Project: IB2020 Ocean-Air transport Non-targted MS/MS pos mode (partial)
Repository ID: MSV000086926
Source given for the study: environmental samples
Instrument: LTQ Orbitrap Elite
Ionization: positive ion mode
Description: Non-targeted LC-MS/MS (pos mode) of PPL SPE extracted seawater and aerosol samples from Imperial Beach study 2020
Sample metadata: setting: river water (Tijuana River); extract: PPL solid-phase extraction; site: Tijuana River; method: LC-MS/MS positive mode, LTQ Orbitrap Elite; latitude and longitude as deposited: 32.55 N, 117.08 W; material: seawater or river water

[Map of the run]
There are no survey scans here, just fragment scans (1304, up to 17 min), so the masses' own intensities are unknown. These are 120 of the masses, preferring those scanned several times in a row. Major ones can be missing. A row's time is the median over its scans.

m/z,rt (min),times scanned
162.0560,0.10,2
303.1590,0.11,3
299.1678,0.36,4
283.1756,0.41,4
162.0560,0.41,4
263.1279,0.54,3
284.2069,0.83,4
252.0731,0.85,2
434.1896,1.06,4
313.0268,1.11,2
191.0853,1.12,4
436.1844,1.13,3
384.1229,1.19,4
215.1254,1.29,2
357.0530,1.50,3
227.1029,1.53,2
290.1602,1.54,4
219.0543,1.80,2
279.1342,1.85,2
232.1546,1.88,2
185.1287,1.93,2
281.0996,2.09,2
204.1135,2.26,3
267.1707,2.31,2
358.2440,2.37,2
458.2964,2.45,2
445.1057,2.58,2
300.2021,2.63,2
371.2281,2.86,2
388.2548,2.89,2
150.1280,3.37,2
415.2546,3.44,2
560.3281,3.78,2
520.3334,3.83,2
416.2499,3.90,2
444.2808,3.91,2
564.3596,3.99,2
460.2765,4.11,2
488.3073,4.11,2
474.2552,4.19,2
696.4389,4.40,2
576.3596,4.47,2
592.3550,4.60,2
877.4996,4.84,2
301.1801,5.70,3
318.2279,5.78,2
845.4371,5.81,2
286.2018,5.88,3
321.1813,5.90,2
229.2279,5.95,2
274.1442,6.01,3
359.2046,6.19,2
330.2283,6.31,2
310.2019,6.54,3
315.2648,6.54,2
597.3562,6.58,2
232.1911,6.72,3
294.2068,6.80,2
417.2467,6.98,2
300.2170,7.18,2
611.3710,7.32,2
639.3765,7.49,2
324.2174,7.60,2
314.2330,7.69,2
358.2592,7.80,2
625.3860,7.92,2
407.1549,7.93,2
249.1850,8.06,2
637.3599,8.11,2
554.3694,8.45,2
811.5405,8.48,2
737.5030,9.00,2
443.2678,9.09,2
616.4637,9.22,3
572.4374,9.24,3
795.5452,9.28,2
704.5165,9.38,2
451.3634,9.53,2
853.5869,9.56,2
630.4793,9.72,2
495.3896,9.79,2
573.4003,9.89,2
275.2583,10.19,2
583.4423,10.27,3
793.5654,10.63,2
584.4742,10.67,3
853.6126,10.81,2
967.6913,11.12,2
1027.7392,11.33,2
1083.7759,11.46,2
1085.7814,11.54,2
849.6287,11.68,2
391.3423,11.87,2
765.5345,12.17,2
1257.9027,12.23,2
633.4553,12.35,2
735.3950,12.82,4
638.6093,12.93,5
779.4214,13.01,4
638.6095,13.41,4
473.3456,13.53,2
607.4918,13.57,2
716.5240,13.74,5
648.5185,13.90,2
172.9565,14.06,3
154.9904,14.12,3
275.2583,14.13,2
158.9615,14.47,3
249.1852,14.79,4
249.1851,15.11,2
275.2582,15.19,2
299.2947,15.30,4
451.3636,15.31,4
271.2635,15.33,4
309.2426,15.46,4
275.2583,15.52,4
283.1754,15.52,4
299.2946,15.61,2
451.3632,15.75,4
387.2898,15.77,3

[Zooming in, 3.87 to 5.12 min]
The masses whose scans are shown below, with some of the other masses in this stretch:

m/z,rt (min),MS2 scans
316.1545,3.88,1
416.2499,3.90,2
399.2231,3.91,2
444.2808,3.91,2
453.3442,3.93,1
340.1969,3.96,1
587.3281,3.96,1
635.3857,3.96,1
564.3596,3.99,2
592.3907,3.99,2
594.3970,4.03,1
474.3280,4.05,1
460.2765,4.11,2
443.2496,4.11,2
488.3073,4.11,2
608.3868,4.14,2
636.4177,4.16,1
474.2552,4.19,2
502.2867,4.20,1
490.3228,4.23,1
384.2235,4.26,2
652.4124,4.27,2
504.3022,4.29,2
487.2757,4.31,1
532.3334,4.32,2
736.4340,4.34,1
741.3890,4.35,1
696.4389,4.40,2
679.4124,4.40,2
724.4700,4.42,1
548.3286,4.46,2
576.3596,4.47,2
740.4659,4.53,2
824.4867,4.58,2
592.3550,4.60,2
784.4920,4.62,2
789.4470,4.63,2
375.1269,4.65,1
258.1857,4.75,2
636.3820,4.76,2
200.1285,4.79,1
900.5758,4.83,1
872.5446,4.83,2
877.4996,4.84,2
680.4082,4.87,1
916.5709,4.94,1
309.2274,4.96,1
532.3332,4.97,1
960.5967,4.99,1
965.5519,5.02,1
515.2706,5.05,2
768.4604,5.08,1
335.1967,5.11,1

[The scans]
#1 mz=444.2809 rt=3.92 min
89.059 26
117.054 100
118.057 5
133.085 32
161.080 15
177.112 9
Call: C19H42NO10+; most likely C19H38O10 as [M+NH4]+. No structure assigned. Likely class: Carboxylic acids and derivatives.
Peaks: 89.059 C4H9O2+; 117.054 C5H9O3+; 133.085 C6H13O3+; 161.080 C7H13O4+; 177.112 C8H17O4+

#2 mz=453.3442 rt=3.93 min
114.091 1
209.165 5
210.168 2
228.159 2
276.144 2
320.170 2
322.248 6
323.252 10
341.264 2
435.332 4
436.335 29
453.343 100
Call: Best ion formula, uncertain: C24H45N4O4+.

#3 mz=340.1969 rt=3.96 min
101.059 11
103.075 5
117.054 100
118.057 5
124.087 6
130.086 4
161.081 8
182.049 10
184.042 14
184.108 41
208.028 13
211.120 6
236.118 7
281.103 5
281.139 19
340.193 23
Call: C14H30NO8+; most likely C14H26O8 as [M+NH4]+. No structure assigned. A better scan would help confirm this.
Ranked candidates for C14H26O8 [M+NH4]+: 16% CCOC(=O)CCOCCOCCOCCOCCC(=O)O; 11% CCOC(=O)CCOCCOCCOCCOCC(=O)OC; 73% not listed
Peaks: 101.059 C5H9O2+; 103.075 C5H11O2+; 117.054 C5H9O3+; 161.081 C7H13O4+; 340.193 C14H30NO8+ (precursor)

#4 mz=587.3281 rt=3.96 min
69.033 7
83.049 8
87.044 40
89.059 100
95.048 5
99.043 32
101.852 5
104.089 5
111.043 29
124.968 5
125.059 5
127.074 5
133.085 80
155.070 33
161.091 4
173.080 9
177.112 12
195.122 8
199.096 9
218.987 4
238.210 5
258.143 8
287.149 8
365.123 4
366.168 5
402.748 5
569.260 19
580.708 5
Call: C26H51O14+; most likely C26H50O14 as [M+H]+. No structure assigned.
Ranked candidates for C26H50O14 [M+H]+: 9% OCCOCCOCCOCCOCCOC1COC2C(OCCOCCOCCOCCOCCO)COC12 (in silico); 4% O=C(CCCCC(=O)OCCOCCOCCOCCOCCO)OCCOCCOCCOCCOCCO (in silico); 87% not listed
Peaks: 69.033 C4H5O+; 83.049 C5H7O+; 87.044 C4H7O2+; 89.059 C4H9O2+; 95.048 C6H7O+; 99.043 C5H7O2+; 111.043 C6H7O2+; 125.059 C7H9O2+; 133.085 C6H13O3+; 155.070 C8H11O3+; 173.080 C8H13O4+; 177.112 C8H17O4+; 195.122 C8H19O5+; 199.096 C10H15O4+; 287.149 C14H23O6+

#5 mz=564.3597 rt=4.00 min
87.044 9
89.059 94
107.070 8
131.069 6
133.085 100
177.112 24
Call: [M+NH4]+ of C24H50O13. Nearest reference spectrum dodecaethylene glycol, OCCOCCOCCOCCOCCOCCOCCOCCOCCOCCOCCOCCO; the fit is partial, so an isomer is as likely. Belongs to Organooxygen compounds.
Peaks: 87.044 C4H7O2+; 89.059 C4H9O2+; 131.069 C6H11O3+; 133.085 C6H13O3+; 177.112 C8H17O4+

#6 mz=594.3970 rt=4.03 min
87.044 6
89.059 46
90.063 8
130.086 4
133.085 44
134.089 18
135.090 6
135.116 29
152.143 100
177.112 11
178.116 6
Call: Small ions: 152.143 C10H18N+, 135.116 C10H15+, 133.085 C6H13O3+, 89.059 C4H9O2+, 87.044 C4H7O2+. Possible markers: 133.085 (polyethylene glycol unit), 89.059 (polyethylene glycol unit).

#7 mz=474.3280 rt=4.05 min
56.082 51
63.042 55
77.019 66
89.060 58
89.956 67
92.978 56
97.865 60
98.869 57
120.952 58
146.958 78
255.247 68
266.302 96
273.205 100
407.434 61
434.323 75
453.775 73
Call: Ion formula C21H48NO10+; adduct and structure open. A better scan would help confirm this.

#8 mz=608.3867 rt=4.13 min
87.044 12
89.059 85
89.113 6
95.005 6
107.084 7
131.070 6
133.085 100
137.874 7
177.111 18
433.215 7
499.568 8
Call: Best structure, with high confidence: HO-PEG13-OH, OCCOCCOCCOCCOCCOCCOCCOCCOCCOCCOCCOCCOCCO (C26H54O14, [M+NH4]+). Likely class: Organooxygen compounds.
Ranked candidates for C26H54O14 [M+NH4]+: 95% HO-PEG13-OH, OCCOCCOCCOCCOCCOCCOCCOCCOCCOCCOCCOCCOCCO; 5% not listed
Peaks: 87.044 C4H7O2+; 89.059 C4H9O2+ from *CCOCCO; 131.070 C6H11O3+; 133.085 C6H13O3+ from *CCOCCOCCO; 177.111 C8H17O4+ from *CCOCCOCCOCCO

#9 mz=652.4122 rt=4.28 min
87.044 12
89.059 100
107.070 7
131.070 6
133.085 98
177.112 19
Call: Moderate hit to HO-PEG14-OH, OCCOCCOCCOCCOCCOCCOCCOCCOCCOCCOCCOCCOCCOCCO; C28H58O15 as [M+NH4]+. The formula is firmer than the structure.
Peaks: 87.044 C4H7O2+; 89.059 C4H9O2+; 131.070 C6H11O3+; 133.085 C6H13O3+; 177.112 C8H17O4+

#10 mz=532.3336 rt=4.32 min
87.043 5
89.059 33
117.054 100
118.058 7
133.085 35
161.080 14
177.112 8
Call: C23H50NO12+; most likely C23H46O12 as [M+NH4]+. No structure assigned. Likely class: Carboxylic acids and derivatives.
Peaks: 87.043 C4H7O2+; 89.059 C4H9O2+; 117.054 C5H9O3+; 133.085 C6H13O3+; 161.080 C7H13O4+; 177.112 C8H17O4+

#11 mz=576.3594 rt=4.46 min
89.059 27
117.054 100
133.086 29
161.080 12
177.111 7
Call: C25H54NO13+; most likely C25H50O13 as [M+NH4]+. No structure assigned. Likely class: Carboxylic acids and derivatives.
Ranked candidates for C25H50O13 [M+NH4]+: 29% CCOCCOCCOCCOCCOCCOCCOCCOCCOCCOCCOCC(=O)OC; 6% CCOC(=O)CCOCCOCCOCCOCCOCCOCCOCCOCCOCCOCCO; 65% not listed
Peaks: 89.059 C4H9O2+; 117.054 C5H9O3+; 133.086 C6H13O3+; 161.080 C7H13O4+; 177.111 C8H17O4+

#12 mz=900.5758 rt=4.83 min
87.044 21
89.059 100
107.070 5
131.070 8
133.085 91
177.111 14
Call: Best ion formula, uncertain: C40H86NO20+.
Peaks: 87.044 C4H7O2+; 89.059 C4H9O2+; 107.070 C4H11O3+; 131.070 C6H11O3+; 133.085 C6H13O3+; 177.111 C8H17O4+

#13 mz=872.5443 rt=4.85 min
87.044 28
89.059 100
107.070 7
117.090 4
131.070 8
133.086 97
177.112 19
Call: [M+NH4]+ of C38H78O20, probably OCCOCCOCCOCCOCCOCCOCCOCCOCCOCCOCCOCCOCCOCCOCCOCCOCCOCCOCCO. Likely class: Organooxygen compounds.
Ranked candidates for C38H78O20 [M+NH4]+: 73% OCCOCCOCCOCCOCCOCCOCCOCCOCCOCCOCCOCCOCCOCCOCCOCCOCCOCCOCCO; 27% not listed
Peaks: 87.044 C4H7O2+; 89.059 C4H9O2+ from *CCOCCO; 107.070 C4H11O3+ from *OCCOCCO; 117.090 C6H13O2+; 131.070 C6H11O3+; 133.086 C6H13O3+ from *CCOCCOCCO; 177.112 C8H17O4+ from *CCOCCOCCOCCO

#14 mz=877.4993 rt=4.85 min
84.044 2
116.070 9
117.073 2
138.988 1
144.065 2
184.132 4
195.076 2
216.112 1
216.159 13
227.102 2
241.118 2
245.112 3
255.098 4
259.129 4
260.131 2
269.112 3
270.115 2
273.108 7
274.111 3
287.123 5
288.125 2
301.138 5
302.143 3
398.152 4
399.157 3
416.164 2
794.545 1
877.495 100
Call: Appears at about the same time as scan 13, and the two masses fit one molecule, C38H78O20, as [M+NH4]+ there and [M+Na]+ here. That would make the ion C38H78NaO20+.

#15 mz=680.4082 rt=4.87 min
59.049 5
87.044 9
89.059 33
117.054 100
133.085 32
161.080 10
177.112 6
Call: [M+NH4]+ of C29H58O16; best candidate, uncertain: COC(=O)COCCOCCOCCOCCOCCOCCOCCOCCOCCOCCOCCOCCOCCO. Likely class: Carboxylic acids and derivatives.
Ranked candidates for C29H58O16 [M+NH4]+: 69% COC(=O)COCCOCCOCCOCCOCCOCCOCCOCCOCCOCCOCCOCCOCCO; 3% O=C(O)CCOCCOCCOCCOCCOCCOCCOCCOCCOCCOCCOCCOCCOCCO; 28% not listed
Peaks: 59.049 C3H7O+; 87.044 C4H7O2+; 89.059 C4H9O2+; 117.054 C5H9O3+; 133.085 C6H13O3+; 161.080 C7H13O4+; 177.112 C8H17O4+

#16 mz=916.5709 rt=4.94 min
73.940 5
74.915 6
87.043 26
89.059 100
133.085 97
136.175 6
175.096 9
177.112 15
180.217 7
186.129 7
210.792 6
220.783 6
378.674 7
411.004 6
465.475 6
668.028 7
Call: [M+NH4]+ of C40H82O21, probably OCCOCCOCCOCCOCCOCCOCCOCCOCCOCCOCCOCCOCCOCCOCCOCCOCCOCCOCCOCCO. Likely class: Organooxygen compounds.
Ranked candidates for C40H82O21 [M+NH4]+: 75% OCCOCCOCCOCCOCCOCCOCCOCCOCCOCCOCCOCCOCCOCCOCCOCCOCCOCCOCCOCCO; 25% not listed
Peaks: 87.043 C4H7O2+; 89.059 C4H9O2+ from *CCOCCO; 133.085 C6H13O3+ from *CCOCCOCCO; 175.096 C8H15O4+; 177.112 C8H17O4+ from *CCOCCOCCOCCO

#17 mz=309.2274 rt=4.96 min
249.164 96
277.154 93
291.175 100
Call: Ion formula C15H33O6+; adduct and structure open. A better scan would help confirm this.

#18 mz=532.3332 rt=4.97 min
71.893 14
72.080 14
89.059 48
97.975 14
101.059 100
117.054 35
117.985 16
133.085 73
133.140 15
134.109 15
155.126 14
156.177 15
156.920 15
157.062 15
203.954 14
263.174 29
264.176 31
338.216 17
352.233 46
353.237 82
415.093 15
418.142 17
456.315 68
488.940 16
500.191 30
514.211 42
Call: Best ion formula, uncertain: C23H50NO12+.

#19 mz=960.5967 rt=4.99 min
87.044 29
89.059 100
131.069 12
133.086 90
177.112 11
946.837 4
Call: [M+NH4]+ of C42H86O22, probably OCCOCCOCCOCCOCCOCCOCCOCCOCCOCCOCCOCCOCCOCCOCCOCCOCCOCCOCCOCCOCCO. Likely class: Organooxygen compounds.
Ranked candidates for C42H86O22 [M+NH4]+: 75% OCCOCCOCCOCCOCCOCCOCCOCCOCCOCCOCCOCCOCCOCCOCCOCCOCCOCCOCCOCCOCCO; 25% not listed
Peaks: 87.044 C4H7O2+; 89.059 C4H9O2+ from *CCOCCO; 131.069 C6H11O3+; 133.086 C6H13O3+ from *CCOCCOCCO; 177.112 C8H17O4+ from *CCOCCOCCOCCO

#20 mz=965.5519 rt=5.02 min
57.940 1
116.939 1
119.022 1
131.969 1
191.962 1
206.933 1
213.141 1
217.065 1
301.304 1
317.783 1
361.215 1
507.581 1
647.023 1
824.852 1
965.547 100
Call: Comes out with scan 19, and the two masses fit one molecule, C42H86O22, as [M+NH4]+ there and [M+Na]+ here. That would make the ion C42H86NaO22+.

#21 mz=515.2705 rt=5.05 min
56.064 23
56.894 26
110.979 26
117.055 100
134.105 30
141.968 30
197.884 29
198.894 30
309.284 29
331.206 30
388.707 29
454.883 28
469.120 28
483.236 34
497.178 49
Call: Best ion formula, uncertain: C22H43O13+.

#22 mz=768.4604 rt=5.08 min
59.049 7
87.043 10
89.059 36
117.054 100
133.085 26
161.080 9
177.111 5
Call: [M+NH4]+ of C33H66O18; best candidate, uncertain: COC(=O)COCCOCCOCCOCCOCCOCCOCCOCCOCCOCCOCCOCCOCCOCCOCCO. Likely class: Carboxylic acids and derivatives.
Ranked candidates for C33H66O18 [M+NH4]+: 52% COC(=O)COCCOCCOCCOCCOCCOCCOCCOCCOCCOCCOCCOCCOCCOCCOCCO; 9% O=C(O)CCOCCOCCOCCOCCOCCOCCOCCOCCOCCOCCOCCOCCOCCOCCOCCO; 39% not listed
Peaks: 59.049 C3H7O+; 87.043 C4H7O2+; 89.059 C4H9O2+; 117.054 C5H9O3+; 133.085 C6H13O3+; 161.080 C7H13O4+; 177.111 C8H17O4+

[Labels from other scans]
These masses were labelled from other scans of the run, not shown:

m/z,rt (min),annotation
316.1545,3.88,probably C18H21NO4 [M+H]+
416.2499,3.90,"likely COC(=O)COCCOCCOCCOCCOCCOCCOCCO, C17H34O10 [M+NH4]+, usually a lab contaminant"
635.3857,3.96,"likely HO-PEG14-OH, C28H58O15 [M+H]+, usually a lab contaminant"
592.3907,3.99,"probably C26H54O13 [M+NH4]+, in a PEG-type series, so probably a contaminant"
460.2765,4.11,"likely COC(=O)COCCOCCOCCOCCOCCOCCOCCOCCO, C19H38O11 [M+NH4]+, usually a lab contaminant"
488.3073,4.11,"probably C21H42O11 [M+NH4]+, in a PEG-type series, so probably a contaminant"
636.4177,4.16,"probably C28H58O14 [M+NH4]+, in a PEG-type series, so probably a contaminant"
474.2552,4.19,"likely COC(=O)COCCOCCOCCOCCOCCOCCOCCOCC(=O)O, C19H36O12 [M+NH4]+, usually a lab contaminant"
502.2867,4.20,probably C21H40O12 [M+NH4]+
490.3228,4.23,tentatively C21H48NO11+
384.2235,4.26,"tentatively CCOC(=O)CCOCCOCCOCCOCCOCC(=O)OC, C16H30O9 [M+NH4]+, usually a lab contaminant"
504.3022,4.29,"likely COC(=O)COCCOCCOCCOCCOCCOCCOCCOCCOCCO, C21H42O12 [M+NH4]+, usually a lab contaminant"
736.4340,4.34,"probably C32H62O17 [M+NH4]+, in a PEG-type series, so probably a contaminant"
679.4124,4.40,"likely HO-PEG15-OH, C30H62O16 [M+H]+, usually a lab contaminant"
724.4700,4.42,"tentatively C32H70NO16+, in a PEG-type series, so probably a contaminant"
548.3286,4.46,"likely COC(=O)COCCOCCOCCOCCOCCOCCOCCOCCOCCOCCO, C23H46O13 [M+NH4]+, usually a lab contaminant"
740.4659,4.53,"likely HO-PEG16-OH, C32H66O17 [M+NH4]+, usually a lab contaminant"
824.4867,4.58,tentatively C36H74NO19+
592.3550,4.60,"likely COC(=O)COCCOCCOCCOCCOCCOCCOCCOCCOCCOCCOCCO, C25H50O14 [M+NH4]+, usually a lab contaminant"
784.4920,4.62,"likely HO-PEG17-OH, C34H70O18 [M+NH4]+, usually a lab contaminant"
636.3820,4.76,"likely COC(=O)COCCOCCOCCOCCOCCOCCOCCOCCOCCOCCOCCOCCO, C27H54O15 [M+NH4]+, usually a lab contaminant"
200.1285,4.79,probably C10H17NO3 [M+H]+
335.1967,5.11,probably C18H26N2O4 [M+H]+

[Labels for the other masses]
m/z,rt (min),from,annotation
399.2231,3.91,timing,"probably [M+H]+ of the molecule that gives 416.2499 (likely COC(=O)COCCOCCOCCOCCOCCOCCOCCO), usually a lab contaminant"
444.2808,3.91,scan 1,"probably C19H38O10 [M+NH4]+, in a PEG-type series, so probably a contaminant"
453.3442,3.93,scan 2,tentatively C24H45N4O4+
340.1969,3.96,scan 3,probably C14H26O8 [M+NH4]+
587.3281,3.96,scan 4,probably C26H50O14 [M+H]+
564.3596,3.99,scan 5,"tentatively dodecaethylene glycol or an isomer, C24H50O13 [M+NH4]+, usually a lab contaminant"
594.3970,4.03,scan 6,unknown
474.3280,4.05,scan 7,probably C21H48NO10+
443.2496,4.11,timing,"probably [M+H]+ of the molecule that gives 460.2765 (likely COC(=O)COCCOCCOCCOCCOCCOCCOCCOCCO), usually a lab contaminant"
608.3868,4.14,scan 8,"HO-PEG13-OH, C26H54O14 [M+NH4]+, usually a lab contaminant"
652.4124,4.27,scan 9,"tentatively HO-PEG14-OH or an isomer, C28H58O15 [M+NH4]+, usually a lab contaminant"
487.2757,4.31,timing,"probably [M+H]+ of the molecule that gives 504.3022 (likely COC(=O)COCCOCCOCCOCCOCCOCCOCCOCCOCCO), usually a lab contaminant"
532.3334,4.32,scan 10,"probably C23H46O12 [M+NH4]+, in a PEG-type series, so probably a contaminant"
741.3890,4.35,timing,"probably [M+Na]+ of the molecule that gives 736.4340 (C32H62O17), in a PEG-type series, so probably a contaminant"
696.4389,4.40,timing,"probably [M+NH4]+ of the molecule that gives 679.4124 (likely HO-PEG15-OH), usually a lab contaminant"
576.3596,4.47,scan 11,"probably C25H50O13 [M+NH4]+, in a PEG-type series, so probably a contaminant"
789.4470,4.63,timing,"probably [M+Na]+ of the molecule that gives 784.4920 (likely HO-PEG17-OH), usually a lab contaminant"
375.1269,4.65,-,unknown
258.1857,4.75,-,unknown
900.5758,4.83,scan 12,tentatively C40H86NO20+
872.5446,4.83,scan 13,"likely OCCOCCOCCOCCOCCOCCOCCOCCOCCOCCOCCOCCOCCOCCOCCOCCOCCOCCOCCO, C38H78O20 [M+NH4]+, usually a lab contaminant"
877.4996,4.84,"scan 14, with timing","probably [M+Na]+ of the molecule that gives 872.5446 (C38H78O20), usually a lab contaminant"
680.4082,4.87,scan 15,"tentatively COC(=O)COCCOCCOCCOCCOCCOCCOCCOCCOCCOCCOCCOCCOCCO, C29H58O16 [M+NH4]+, usually a lab contaminant"
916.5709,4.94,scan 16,"likely OCCOCCOCCOCCOCCOCCOCCOCCOCCOCCOCCOCCOCCOCCOCCOCCOCCOCCOCCOCCO, C40H82O21 [M+NH4]+, usually a lab contaminant"
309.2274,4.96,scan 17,probably C15H33O6+
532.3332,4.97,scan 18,"tentatively C23H50NO12+, in a PEG-type series, so probably a contaminant"
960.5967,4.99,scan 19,"likely OCCOCCOCCOCCOCCOCCOCCOCCOCCOCCOCCOCCOCCOCCOCCOCCOCCOCCOCCOCCOCCO, C42H86O22 [M+NH4]+, usually a lab contaminant"
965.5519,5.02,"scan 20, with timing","probably [M+Na]+ of the molecule that gives 960.5967 (C42H86O22), usually a lab contaminant"
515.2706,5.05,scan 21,tentatively C22H43O13+
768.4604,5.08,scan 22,"tentatively COC(=O)COCCOCCOCCOCCOCCOCCOCCOCCOCCOCCOCCOCCOCCOCCOCCO, C33H66O18 [M+NH4]+, usually a lab contaminant"

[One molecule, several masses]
- At 3.90 min, 2 masses probably come from one molecule, likely COC(=O)COCCOCCOCCOCCOCCOCCOCCO (C17H34O10), usually a lab contaminant: 416.2499 [M+NH4]+ and 399.2231 [M+H]+.
- At 4.11 min, 2 masses probably come from one molecule, likely COC(=O)COCCOCCOCCOCCOCCOCCOCCOCCO (C19H38O11), usually a lab contaminant: 460.2765 [M+NH4]+ and 443.2496 [M+H]+.
- At 4.29 min, 2 masses probably come from one molecule, likely COC(=O)COCCOCCOCCOCCOCCOCCOCCOCCOCCO (C21H42O12), usually a lab contaminant: 504.3022 [M+NH4]+ and 487.2757 [M+H]+.
- At 4.34 min, 2 masses probably come from one molecule, C32H62O17, in a PEG-type series, so probably a contaminant: 736.4340 [M+NH4]+ and 741.3890 [M+Na]+.
- At 4.40 min, 2 masses probably come from one molecule, likely HO-PEG15-OH (C30H62O16), usually a lab contaminant: 679.4124 [M+H]+ and 696.4389 [M+NH4]+.
- At 4.62 min, 2 masses probably come from one molecule, likely HO-PEG17-OH (C34H70O18), usually a lab contaminant: 784.4920 [M+NH4]+ and 789.4470 [M+Na]+.
- At 4.83 min, 2 masses probably come from one molecule, likely OCCOCCOCCOCCOCCOCCOCCOCCOCCOCCOCCOCCOCCOCCOCCOCCOCCOCCOCCO (C38H78O20), usually a lab contaminant: 872.5446 [M+NH4]+ and 877.4996 [M+Na]+.
- At 4.99 min, 2 masses probably come from one molecule, likely OCCOCCOCCOCCOCCOCCOCCOCCOCCOCCOCCOCCOCCOCCOCCOCCOCCOCCOCCOCCOCCO (C42H86O22), usually a lab contaminant: 960.5967 [M+NH4]+ and 965.5519 [M+Na]+.